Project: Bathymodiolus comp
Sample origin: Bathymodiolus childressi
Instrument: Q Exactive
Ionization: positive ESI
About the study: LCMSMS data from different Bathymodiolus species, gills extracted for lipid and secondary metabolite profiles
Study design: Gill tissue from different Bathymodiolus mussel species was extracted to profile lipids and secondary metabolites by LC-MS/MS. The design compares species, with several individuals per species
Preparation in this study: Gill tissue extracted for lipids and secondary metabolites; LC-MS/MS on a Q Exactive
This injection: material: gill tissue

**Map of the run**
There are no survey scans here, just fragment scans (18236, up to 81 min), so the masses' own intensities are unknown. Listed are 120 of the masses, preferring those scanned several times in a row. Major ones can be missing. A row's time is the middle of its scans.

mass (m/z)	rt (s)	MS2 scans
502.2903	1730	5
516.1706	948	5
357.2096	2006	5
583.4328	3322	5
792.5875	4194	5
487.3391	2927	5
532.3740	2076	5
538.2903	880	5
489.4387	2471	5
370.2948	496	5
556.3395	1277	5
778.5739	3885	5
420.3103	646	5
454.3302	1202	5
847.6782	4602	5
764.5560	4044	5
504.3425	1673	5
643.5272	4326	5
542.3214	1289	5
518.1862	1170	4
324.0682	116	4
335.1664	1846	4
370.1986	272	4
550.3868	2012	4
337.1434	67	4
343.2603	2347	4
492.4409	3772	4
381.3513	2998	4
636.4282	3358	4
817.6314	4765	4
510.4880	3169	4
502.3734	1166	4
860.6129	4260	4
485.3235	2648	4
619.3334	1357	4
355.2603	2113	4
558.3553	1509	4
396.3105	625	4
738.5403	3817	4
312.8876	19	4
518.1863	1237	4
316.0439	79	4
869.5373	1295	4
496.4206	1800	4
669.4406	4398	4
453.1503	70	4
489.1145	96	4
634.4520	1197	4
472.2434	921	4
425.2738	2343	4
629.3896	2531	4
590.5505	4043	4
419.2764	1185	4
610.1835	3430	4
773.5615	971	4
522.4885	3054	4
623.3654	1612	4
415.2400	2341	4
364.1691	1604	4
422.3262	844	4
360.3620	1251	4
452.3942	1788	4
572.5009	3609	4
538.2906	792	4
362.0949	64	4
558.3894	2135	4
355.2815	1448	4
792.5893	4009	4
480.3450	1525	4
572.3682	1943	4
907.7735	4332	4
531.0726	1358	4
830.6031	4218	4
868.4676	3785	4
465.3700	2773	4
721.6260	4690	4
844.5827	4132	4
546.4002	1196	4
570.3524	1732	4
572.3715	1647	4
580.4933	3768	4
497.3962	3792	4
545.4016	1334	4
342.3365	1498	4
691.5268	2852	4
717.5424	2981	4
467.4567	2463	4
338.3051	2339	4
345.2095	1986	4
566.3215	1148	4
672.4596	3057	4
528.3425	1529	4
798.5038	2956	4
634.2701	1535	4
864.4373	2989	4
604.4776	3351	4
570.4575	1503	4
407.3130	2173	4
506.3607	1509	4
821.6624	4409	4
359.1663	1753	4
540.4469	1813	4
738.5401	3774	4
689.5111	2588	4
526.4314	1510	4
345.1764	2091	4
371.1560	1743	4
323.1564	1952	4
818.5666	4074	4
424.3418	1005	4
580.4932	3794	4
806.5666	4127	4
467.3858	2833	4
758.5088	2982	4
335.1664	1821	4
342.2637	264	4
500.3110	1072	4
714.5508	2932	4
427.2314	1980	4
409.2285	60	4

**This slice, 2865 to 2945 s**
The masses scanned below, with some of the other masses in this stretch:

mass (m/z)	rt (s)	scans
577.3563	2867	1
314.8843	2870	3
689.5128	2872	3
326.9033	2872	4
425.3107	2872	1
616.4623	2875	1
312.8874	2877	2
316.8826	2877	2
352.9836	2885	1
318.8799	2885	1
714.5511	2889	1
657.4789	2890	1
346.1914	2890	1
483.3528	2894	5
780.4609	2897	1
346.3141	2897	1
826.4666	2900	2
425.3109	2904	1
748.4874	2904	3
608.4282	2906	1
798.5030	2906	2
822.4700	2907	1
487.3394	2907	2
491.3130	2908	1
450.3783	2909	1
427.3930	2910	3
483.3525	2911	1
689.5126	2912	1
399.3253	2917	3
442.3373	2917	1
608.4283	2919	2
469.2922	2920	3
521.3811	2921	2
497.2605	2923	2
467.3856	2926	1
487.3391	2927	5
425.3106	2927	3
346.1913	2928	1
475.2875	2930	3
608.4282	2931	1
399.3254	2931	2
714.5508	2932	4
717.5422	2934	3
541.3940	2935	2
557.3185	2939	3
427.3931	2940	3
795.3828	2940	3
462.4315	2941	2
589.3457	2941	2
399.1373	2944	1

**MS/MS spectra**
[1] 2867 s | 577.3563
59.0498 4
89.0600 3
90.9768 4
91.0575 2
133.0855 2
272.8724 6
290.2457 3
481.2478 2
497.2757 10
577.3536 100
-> Small ions: 89.0600 C4H9O2+, 59.0498 C3H7O+. Commonly read as 89.0600 (polyethylene glycol unit), though other structures fit.

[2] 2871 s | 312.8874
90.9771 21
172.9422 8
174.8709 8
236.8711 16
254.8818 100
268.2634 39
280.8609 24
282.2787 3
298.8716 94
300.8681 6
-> Reads as inorganic or metal-containing ion. Estimated probability 0.80.

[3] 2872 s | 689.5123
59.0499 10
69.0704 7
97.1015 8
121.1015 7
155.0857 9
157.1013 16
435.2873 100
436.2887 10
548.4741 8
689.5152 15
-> Small ions: 157.1013 C12H13+, 155.0857 C12H11+, 121.1015 C9H13+, 97.1015 C7H13+, 69.0704 C5H9+.

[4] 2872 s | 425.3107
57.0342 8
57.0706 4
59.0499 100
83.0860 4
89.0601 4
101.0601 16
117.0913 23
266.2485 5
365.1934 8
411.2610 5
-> PPG (7), CC(O)COC(C)COC(C)COC(C)COC(C)COC(C)COC(C)CO or a close isomer (C21H44O8, [M+H]+). Estimated probability 0.91. Likely class: Organooxygen compounds.
Peaks:
  117.0913 C6H13O2+
  101.0601 C5H9O2+
  89.0601 C4H9O2+
  83.0860 C6H11+
  59.0499 C3H7O+
  57.0706 C4H9+
  57.0342 C3H5O+
Ranked candidates for C21H44O8 [M+H]+:
  0.47 PPG (7), CC(O)COC(C)COC(C)COC(C)COC(C)COC(C)COC(C)CO
  0.53 something else

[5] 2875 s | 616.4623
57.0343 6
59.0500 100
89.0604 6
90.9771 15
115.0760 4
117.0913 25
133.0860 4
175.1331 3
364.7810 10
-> PPG (10), CC(O)COC(C)COC(C)COC(C)COC(C)COC(C)COC(C)COC(C)COC(C)COC(C)CO or a close isomer (C30H62O11, [M+NH4]+). Estimated probability 0.94. Likely class: Organooxygen compounds.
Peaks:
  133.0860 C6H13O3+
  117.0913 C6H13O2+
  89.0604 C4H9O2+
  59.0500 C3H7O+
  57.0343 C3H5O+
Ranked candidates for C30H62O11 [M+NH4]+:
  0.39 PPG (10), CC(O)COC(C)COC(C)COC(C)COC(C)COC(C)COC(C)COC(C)COC(C)COC(C)CO
  0.06 CC(O)COC(C)COC(C)COC(C)COC(C)COCC(C)OCC(C)OCC(C)OCC(C)OCC(C)O
  0.55 something else

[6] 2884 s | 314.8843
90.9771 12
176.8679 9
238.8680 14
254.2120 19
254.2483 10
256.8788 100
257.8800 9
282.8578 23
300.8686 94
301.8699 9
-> Reads as inorganic or metal-containing ion. Estimated probability 0.80.

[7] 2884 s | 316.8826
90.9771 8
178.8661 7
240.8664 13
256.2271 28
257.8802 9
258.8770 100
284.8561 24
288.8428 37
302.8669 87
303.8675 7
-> Reads as inorganic or metal-containing ion. Estimated probability 0.80.

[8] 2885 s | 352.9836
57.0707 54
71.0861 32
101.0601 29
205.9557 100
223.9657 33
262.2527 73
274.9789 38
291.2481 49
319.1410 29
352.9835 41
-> Small ions: 101.0601 C5H9O2+, 71.0861 C5H11+.

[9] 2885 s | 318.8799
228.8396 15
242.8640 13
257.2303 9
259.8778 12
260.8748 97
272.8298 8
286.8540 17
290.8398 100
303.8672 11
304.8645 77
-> Reads as inorganic or metal-containing ion. Estimated probability 0.80.

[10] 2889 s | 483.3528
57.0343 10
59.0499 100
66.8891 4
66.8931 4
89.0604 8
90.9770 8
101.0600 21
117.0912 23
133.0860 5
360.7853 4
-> PPG (8), CC(O)COC(C)COC(C)COC(C)COC(C)COC(C)COC(C)COC(C)CO or a close isomer (C24H50O9, [M+H]+). Estimated probability 0.94. Likely class: Organooxygen compounds.
Peaks:
  133.0860 C6H13O3+
  117.0912 C6H13O2+
  101.0600 C5H9O2+
  89.0604 C4H9O2+
  59.0499 C3H7O+
  57.0343 C3H5O+
Ranked candidates for C24H50O9 [M+H]+:
  0.43 PPG (8), CC(O)COC(C)COC(C)COC(C)COC(C)COC(C)COC(C)COC(C)CO
  0.57 something else

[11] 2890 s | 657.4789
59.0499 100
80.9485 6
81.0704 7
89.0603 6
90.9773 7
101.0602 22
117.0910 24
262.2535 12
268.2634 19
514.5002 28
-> [M+H]+ of C33H68O12, probably PPG (11), CC(O)COC(C)COC(C)COC(C)COC(C)COC(C)COC(C)COC(C)COC(C)COC(C)COC(C)CO. Estimated probability 0.85. Likely class: Organooxygen compounds.
Peaks:
  117.0910 C6H13O2+
  101.0602 C5H9O2+
  89.0603 C4H9O2+
  81.0704 C6H9+
  59.0499 C3H7O+
Ranked candidates for C33H68O12 [M+H]+:
  0.85 PPG (11), CC(O)COC(C)COC(C)COC(C)COC(C)COC(C)COC(C)COC(C)COC(C)COC(C)COC(C)CO
  0.15 something else

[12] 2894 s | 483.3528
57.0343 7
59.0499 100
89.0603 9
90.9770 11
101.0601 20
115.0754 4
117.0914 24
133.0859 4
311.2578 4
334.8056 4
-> PPG (8), CC(O)COC(C)COC(C)COC(C)COC(C)COC(C)COC(C)COC(C)CO or a close isomer (C24H50O9, [M+H]+). Estimated probability 0.94. Likely class: Organooxygen compounds.
Peaks:
  117.0914 C6H13O2+
  115.0754 C6H11O2+
  101.0601 C5H9O2+
  89.0603 C4H9O2+
  59.0499 C3H7O+
  57.0343 C3H5O+
Ranked candidates for C24H50O9 [M+H]+:
  0.43 PPG (8), CC(O)COC(C)COC(C)COC(C)COC(C)COC(C)COC(C)COC(C)CO
  0.57 something else

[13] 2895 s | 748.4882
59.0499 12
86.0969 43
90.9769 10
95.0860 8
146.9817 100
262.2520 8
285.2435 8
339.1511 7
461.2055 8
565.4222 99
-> Likely formula C40H72NO8P ([M+Na]+, ion C40H72NNaO8P+). Estimated probability 0.98. Likely class: Glycerophospholipids.
Peaks:
  285.2435 C17H33O3+
  262.2520 C16H33NNa+
  146.9817 C2H5NaO4P+
  95.0860 C7H11+
  86.0969 C5H12N+
  59.0499 C3H7O+

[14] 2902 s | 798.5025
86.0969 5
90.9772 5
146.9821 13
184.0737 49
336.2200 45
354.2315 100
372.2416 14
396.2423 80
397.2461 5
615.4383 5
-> Tentatively the lipid PC 36:7 (C44H74NO8P, [M+Na]+). Another ion of the same compound would help confirm this. Estimated probability 0.66.
Peaks:
  146.9821 C2H5NaO4P+
  86.0969 C5H12N+

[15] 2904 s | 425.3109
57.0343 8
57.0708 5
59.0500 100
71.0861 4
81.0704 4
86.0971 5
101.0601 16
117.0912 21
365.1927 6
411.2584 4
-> PPG (7), CC(O)COC(C)COC(C)COC(C)COC(C)COC(C)COC(C)CO or a close isomer (C21H44O8, [M+H]+). Estimated probability 0.92. Likely class: Organooxygen compounds.
Peaks:
  117.0912 C6H13O2+
  101.0601 C5H9O2+
  71.0861 C5H11+
  59.0500 C3H7O+
  57.0708 C4H9+
  57.0343 C3H5O+
Ranked candidates for C21H44O8 [M+H]+:
  0.48 PPG (7), CC(O)COC(C)COC(C)COC(C)COC(C)COC(C)COC(C)CO
  0.52 something else

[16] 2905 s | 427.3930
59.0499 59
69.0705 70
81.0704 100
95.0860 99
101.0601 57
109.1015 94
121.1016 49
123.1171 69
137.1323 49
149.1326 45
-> Likely formula C30H50O ([M+H]+, ion C30H51O+). Estimated probability 0.92. Likely class: Prenol lipids.
Peaks:
  149.1326 C11H17+
  137.1323 C10H17+
  123.1171 C9H15+
  121.1016 C9H13+
  109.1015 C8H13+
  95.0860 C7H11+
  81.0704 C6H9+
  69.0705 C5H9+
  59.0499 C3H7O+
Ranked candidates for C30H50O [M+H]+:
  0.48 Friedelin, CC1C(=O)CCC2C1(C)CCC1C2(C)CCC2(C)C3CC(C)(C)CCC3(C)CCC12C
  0.08 Germanicol, CC1(C)C=C2C3CCC4C5(C)CCC(O)C(C)(C)C5CCC4(C)C3(C)CCC2(C)CC1
  0.05 CC1C(=O)CCC2C1(C)CCC1(C)C3(C)CCC4(C)CCC(C)(C)CC4C3CCC21C
  0.03 CC1CC(C)(C)CC2C1CCC1(C)C3CCC4(C)C(C)C(=O)CCC4C3(C)CCC21C
  0.36 something else

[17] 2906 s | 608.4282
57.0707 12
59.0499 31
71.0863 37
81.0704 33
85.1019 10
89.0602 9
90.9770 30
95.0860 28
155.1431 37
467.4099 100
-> Fragments are those of a phosphatidylethanolamine. Mass fits PE 26:0, C31H62NO8P, as [M+H]+.
Peaks:
  467.4099 C29H55O4+
  155.1431 C10H19O+
  95.0860 C7H11+
  85.1019 C6H13+
  81.0704 C6H9+
  71.0863 C5H11+
  59.0499 C3H7O+
  57.0707 C4H9+

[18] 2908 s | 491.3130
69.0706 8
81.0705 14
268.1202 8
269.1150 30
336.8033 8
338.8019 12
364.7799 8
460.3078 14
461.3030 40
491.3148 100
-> Likely formula C30H44O4 ([M+Na]+, ion C30H44NaO4+). Estimated probability 0.77.
Peaks:
  491.3148 precursor
  461.3030 C29H42NaO3+ loss of CH2O
  269.1150 C15H18NaO3+
  81.0705 C6H9+
  69.0706 C5H9+

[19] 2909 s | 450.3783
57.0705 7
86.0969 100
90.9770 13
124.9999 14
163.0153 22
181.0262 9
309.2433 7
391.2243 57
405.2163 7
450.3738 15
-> Small ions: 86.0969 C5H12N+, 57.0705 C4H9+.

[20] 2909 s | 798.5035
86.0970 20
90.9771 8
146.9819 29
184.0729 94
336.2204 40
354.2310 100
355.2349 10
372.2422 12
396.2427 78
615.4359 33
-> Composition C44H74NNaO8P+; not identified further. Estimated probability 0.95. Likely class: Glycerophospholipids. Another ion of the same compound would help confirm this.
Peaks:
  146.9819 C2H5NaO4P+
  86.0970 C5H12N+

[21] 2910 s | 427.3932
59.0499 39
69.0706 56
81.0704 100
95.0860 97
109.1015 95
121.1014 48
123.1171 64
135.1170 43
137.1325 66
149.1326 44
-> Likely formula C30H50O ([M+H]+, ion C30H51O+). Estimated probability 0.93. Likely class: Prenol lipids.
Peaks:
  149.1326 C11H17+
  137.1325 C10H17+
  135.1170 C10H15+
  123.1171 C9H15+
  121.1014 C9H13+
  109.1015 C8H13+
  95.0860 C7H11+
  81.0704 C6H9+
  69.0706 C5H9+
  59.0499 C3H7O+
Ranked candidates for C30H50O [M+H]+:
  0.48 Friedelin, CC1C(=O)CCC2C1(C)CCC1C2(C)CCC2(C)C3CC(C)(C)CCC3(C)CCC12C
  0.08 Germanicol, CC1(C)C=C2C3CCC4C5(C)CCC(O)C(C)(C)C5CCC4(C)C3(C)CCC2(C)CC1
  0.05 CC1C(=O)CCC2C1(C)CCC1(C)C3(C)CCC4(C)CCC(C)(C)CC4C3CCC21C
  0.03 CC1CC(C)(C)CC2C1CCC1(C)C3CCC4(C)C(C)C(=O)CCC4C3(C)CCC21C
  0.36 something else

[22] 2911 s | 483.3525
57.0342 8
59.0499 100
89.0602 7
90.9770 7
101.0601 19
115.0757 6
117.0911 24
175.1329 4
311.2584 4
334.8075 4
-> PPG (8), CC(O)COC(C)COC(C)COC(C)COC(C)COC(C)COC(C)COC(C)CO or a close isomer (C24H50O9, [M+H]+). Estimated probability 0.94. Likely class: Organooxygen compounds.
Peaks:
  117.0911 C6H13O2+
  115.0757 C6H11O2+
  101.0601 C5H9O2+
  89.0602 C4H9O2+
  59.0499 C3H7O+
  57.0342 C3H5O+
Ranked candidates for C24H50O9 [M+H]+:
  0.43 PPG (8), CC(O)COC(C)COC(C)COC(C)COC(C)COC(C)COC(C)COC(C)CO
  0.57 something else

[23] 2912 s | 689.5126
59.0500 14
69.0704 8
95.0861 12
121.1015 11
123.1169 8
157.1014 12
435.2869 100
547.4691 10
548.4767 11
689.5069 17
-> Small ions: 157.1014 C12H13+, 123.1169 C9H15+, 121.1015 C9H13+, 95.0861 C7H11+, 69.0704 C5H9+.

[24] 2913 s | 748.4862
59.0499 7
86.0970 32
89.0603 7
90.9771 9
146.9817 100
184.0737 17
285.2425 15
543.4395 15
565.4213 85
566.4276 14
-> Likely formula C40H72NO8P ([M+Na]+, ion C40H72NNaO8P+). Estimated probability 0.98. Likely class: Glycerophospholipids.
Peaks:
  543.4395 C33H60NaO4+
  285.2425 C17H33O3+
  146.9817 C2H5NaO4P+
  86.0970 C5H12N+
  59.0499 C3H7O+

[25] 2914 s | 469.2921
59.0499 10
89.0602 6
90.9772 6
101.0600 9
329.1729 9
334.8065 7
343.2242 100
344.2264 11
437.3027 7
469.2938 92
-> Small ions: 101.0600 C5H9O2+, 89.0602 C4H9O2+.

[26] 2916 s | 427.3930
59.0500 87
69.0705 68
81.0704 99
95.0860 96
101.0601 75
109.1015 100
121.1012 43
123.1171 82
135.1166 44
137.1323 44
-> Level 4: C30H51O+.
Peaks:
  137.1323 C10H17+
  135.1166 C10H15+
  123.1171 C9H15+
  121.1012 C9H13+
  109.1015 C8H13+
  95.0860 C7H11+
  81.0704 C6H9+
  69.0705 C5H9+
  59.0500 C3H7O+

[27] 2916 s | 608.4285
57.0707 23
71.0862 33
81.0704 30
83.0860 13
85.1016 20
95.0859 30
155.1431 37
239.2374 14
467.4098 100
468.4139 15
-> phosphatidylethanolamine; PE 26:0; C31H62NO8P; [M+H]+.
Peaks:
  467.4098 C29H55O4+
  239.2374 C16H31O+
  155.1431 C10H19O+
  95.0859 C7H11+
  85.1016 C6H13+
  83.0860 C6H11+
  81.0704 C6H9+
  71.0862 C5H11+
  57.0707 C4H9+

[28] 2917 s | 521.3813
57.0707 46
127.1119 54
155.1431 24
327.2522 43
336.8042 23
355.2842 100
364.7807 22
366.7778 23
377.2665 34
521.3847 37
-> Likely formula C29H54O6 ([M+Na]+, ion C29H54NaO6+). Estimated probability 0.92. Likely class: Glycerolipids.
Peaks:
  521.3847 precursor
  377.2665 C21H38NaO4+
  355.2842 C21H39O4+
  327.2522 C17H36NaO4+
  155.1431 C10H19O+
  127.1119 C8H15O+
  57.0707 C4H9+

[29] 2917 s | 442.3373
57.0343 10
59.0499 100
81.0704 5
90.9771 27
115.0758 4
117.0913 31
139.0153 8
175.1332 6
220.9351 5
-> PPG (7), CC(O)COC(C)COC(C)COC(C)COC(C)COC(C)COC(C)CO or a close isomer (C21H44O8, [M+NH4]+). Estimated probability 0.92. Likely class: Organooxygen compounds.
Peaks:
  175.1332 C9H19O3+
  117.0913 C6H13O2+
  115.0758 C6H11O2+
  81.0704 C6H9+
  59.0499 C3H7O+
  57.0343 C3H5O+
Ranked candidates for C21H44O8 [M+NH4]+:
  0.34 PPG (7), CC(O)COC(C)COC(C)COC(C)COC(C)COC(C)COC(C)CO
  0.06 CC(O)COCC(C)OCC(C)OCC(C)OCC(C)OCC(C)OCC(C)O
  0.60 something else

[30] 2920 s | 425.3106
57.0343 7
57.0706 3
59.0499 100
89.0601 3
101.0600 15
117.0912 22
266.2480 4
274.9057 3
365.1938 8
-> PPG (7), CC(O)COC(C)COC(C)COC(C)COC(C)COC(C)COC(C)CO or a close isomer (C21H44O8, [M+H]+). Estimated probability 0.92. Likely class: Organooxygen compounds.
Peaks:
  117.0912 C6H13O2+
  101.0600 C5H9O2+
  59.0499 C3H7O+
  57.0343 C3H5O+
Ranked candidates for C21H44O8 [M+H]+:
  0.48 PPG (7), CC(O)COC(C)COC(C)COC(C)COC(C)COC(C)COC(C)CO
  0.52 something else

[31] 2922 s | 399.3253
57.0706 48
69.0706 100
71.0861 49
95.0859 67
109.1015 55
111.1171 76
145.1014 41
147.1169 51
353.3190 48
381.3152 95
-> Best ion formula, uncertain: C27H43O2+. Estimated probability 0.81.
Peaks:
  381.3152 C27H41O+ loss of H2O
  147.1169 C11H15+
  145.1014 C11H13+
  111.1171 C8H15+
  109.1015 C8H13+
  95.0859 C7H11+
  71.0861 C5H11+
  69.0706 C5H9+
  57.0706 C4H9+

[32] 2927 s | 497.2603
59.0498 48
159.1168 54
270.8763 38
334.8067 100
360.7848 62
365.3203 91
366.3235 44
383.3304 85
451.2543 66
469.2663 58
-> Precursor loses CO to 469.2663. Small ions: 159.1168 C12H15+, 59.0498 C3H7O+.

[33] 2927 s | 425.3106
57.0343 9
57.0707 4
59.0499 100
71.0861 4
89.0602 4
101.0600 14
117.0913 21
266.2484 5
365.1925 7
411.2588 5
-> PPG (7), CC(O)COC(C)COC(C)COC(C)COC(C)COC(C)COC(C)CO or a close isomer (C21H44O8, [M+H]+). Estimated probability 0.92. Likely class: Organooxygen compounds.
Peaks:
  117.0913 C6H13O2+
  101.0600 C5H9O2+
  89.0602 C4H9O2+
  59.0499 C3H7O+
  57.0343 C3H5O+
Ranked candidates for C21H44O8 [M+H]+:
  0.48 PPG (7), CC(O)COC(C)COC(C)COC(C)COC(C)COC(C)COC(C)CO
  0.52 something else

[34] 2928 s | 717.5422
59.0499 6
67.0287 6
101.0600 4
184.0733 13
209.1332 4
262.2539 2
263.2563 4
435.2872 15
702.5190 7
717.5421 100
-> Small ions: 101.0600 C5H9O2+.

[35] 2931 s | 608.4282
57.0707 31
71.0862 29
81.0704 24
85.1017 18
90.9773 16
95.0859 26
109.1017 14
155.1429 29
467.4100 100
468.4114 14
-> Level 3: PE 26:0 | C31H62NO8P | [M+H]+.
Peaks:
  467.4100 C29H55O4+
  155.1429 C10H19O+
  109.1017 C8H13+
  95.0859 C7H11+
  85.1017 C6H13+
  81.0704 C6H9+
  71.0862 C5H11+
  57.0707 C4H9+

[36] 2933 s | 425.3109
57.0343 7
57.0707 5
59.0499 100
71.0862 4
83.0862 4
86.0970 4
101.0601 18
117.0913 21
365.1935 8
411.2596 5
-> PPG (7), CC(O)COC(C)COC(C)COC(C)COC(C)COC(C)COC(C)CO or a close isomer (C21H44O8, [M+H]+). Estimated probability 0.92. Likely class: Organooxygen compounds.
Peaks:
  117.0913 C6H13O2+
  101.0601 C5H9O2+
  83.0862 C6H11+
  71.0862 C5H11+
  59.0499 C3H7O+
  57.0707 C4H9+
  57.0343 C3H5O+
Ranked candidates for C21H44O8 [M+H]+:
  0.48 PPG (7), CC(O)COC(C)COC(C)COC(C)COC(C)COC(C)COC(C)CO
  0.52 something else

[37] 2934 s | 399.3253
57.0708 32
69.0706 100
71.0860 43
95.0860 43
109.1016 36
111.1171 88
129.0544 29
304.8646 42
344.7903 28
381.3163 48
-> Precursor loses H2O to 381.3163. Small ions: 111.1171 C8H15+, 109.1016 C8H13+, 95.0860 C7H11+, 71.0860 C5H11+, 69.0706 C5H9+.

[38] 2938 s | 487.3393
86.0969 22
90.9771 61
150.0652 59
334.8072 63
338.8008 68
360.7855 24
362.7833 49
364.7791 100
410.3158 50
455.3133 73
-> Small ions: 86.0969 C5H12N+. Commonly read as 86.0969 (leucine or isoleucine immonium), though other structures fit.

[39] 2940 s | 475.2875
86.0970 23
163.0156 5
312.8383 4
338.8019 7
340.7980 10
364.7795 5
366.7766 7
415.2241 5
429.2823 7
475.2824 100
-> Precursor loses CH2O2 to 429.2823. Small ions: 86.0970 C5H12N+.

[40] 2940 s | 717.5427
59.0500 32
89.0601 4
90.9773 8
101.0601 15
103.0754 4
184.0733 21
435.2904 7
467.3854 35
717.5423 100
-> Small ions: 103.0754 C5H11O2+, 101.0601 C5H9O2+, 89.0601 C4H9O2+.

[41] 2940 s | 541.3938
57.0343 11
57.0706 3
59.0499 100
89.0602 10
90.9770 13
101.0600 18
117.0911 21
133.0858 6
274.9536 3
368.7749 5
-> Tentatively PPG (9), CC(O)COC(C)COC(C)COC(C)COC(C)COC(C)COC(C)COC(C)COC(C)CO (C27H56O10, [M+H]+). Estimated probability 0.63. Likely class: Organooxygen compounds.
Peaks:
  133.0858 C6H13O3+
  117.0911 C6H13O2+
  101.0600 C5H9O2+
  89.0602 C4H9O2+
  59.0499 C3H7O+
  57.0343 C3H5O+
Ranked candidates for C27H56O10 [M+H]+:
  0.63 PPG (9), CC(O)COC(C)COC(C)COC(C)COC(C)COC(C)COC(C)COC(C)COC(C)CO
  0.37 something else

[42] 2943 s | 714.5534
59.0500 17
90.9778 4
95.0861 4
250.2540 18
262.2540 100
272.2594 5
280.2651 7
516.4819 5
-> Likely the lipid HexCer 34:2;O3 (C40H75NO9, [M+H]+). Estimated probability 0.73.
Peaks:
  280.2651 C18H34NO+
  272.2594 C16H34NO2+
  262.2540 C18H32N+
  250.2540 C17H32N+
  95.0861 C7H11+
  59.0500 C3H7O+

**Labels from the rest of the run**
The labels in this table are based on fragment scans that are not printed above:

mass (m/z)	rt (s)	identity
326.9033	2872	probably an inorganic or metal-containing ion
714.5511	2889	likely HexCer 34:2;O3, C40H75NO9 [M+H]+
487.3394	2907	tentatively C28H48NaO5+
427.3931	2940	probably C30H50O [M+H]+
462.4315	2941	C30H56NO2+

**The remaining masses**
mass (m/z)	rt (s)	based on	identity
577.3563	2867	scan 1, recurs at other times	unknown (perhaps background, or a peak's tail)
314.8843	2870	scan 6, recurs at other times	probably an inorganic or metal-containing ion (perhaps background, or a peak's tail)
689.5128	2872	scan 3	unknown
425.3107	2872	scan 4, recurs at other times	PPG (7) or an isomer, C21H44O8 [M+H]+, usually a lab contaminant (perhaps background, or a peak's tail)
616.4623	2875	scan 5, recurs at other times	PPG (10) or an isomer, C30H62O11 [M+NH4]+, usually a lab contaminant (perhaps background, or a peak's tail)
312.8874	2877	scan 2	probably an inorganic or metal-containing ion
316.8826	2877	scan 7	probably an inorganic or metal-containing ion
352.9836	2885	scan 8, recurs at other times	unknown (perhaps background, or a peak's tail)
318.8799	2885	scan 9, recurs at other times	probably an inorganic or metal-containing ion (perhaps background, or a peak's tail)
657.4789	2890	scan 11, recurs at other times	likely PPG (11), C33H68O12 [M+H]+, usually a lab contaminant (perhaps background, or a peak's tail)
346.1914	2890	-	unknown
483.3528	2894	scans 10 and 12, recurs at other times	PPG (8) or an isomer, C24H50O9 [M+H]+, usually a lab contaminant (perhaps background, or a peak's tail)
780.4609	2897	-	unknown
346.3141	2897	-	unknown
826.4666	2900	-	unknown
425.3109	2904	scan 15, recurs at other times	PPG (7) or an isomer, C21H44O8 [M+H]+, usually a lab contaminant (perhaps background, or a peak's tail)
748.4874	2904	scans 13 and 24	probably C40H72NO8P [M+Na]+
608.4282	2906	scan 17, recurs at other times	PE 26:0, C31H62NO8P [M+H]+ (perhaps background, or a peak's tail)
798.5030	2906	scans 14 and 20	tentatively PC 36:7, C44H74NO8P [M+Na]+
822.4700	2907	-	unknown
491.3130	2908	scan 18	probably C30H44O4 [M+Na]+
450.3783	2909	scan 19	unknown
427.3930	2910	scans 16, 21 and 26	probably C30H50O [M+H]+
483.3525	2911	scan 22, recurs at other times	PPG (8) or an isomer, C24H50O9 [M+H]+, usually a lab contaminant (perhaps background, or a peak's tail)
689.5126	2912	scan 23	unknown
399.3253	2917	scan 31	tentatively C27H43O2+
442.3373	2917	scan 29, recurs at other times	PPG (7) or an isomer, C21H44O8 [M+NH4]+, usually a lab contaminant (perhaps background, or a peak's tail)
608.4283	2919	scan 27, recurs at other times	PE 26:0, C31H62NO8P [M+H]+ (perhaps background, or a peak's tail)
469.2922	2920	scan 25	unknown
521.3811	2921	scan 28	probably C29H54O6 [M+Na]+
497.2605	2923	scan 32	unknown
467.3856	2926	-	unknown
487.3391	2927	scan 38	unknown
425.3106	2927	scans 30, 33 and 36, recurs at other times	PPG (7) or an isomer, C21H44O8 [M+H]+, usually a lab contaminant (perhaps background, or a peak's tail)
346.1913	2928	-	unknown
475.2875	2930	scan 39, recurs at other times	unknown (perhaps background, or a peak's tail)
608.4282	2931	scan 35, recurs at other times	PE 26:0, C31H62NO8P [M+H]+ (perhaps background, or a peak's tail)
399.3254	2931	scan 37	unknown
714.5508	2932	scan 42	likely HexCer 34:2;O3, C40H75NO9 [M+H]+
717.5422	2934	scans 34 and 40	unknown
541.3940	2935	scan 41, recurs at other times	tentatively PPG (9), C27H56O10 [M+H]+, usually a lab contaminant (perhaps background, or a peak's tail)
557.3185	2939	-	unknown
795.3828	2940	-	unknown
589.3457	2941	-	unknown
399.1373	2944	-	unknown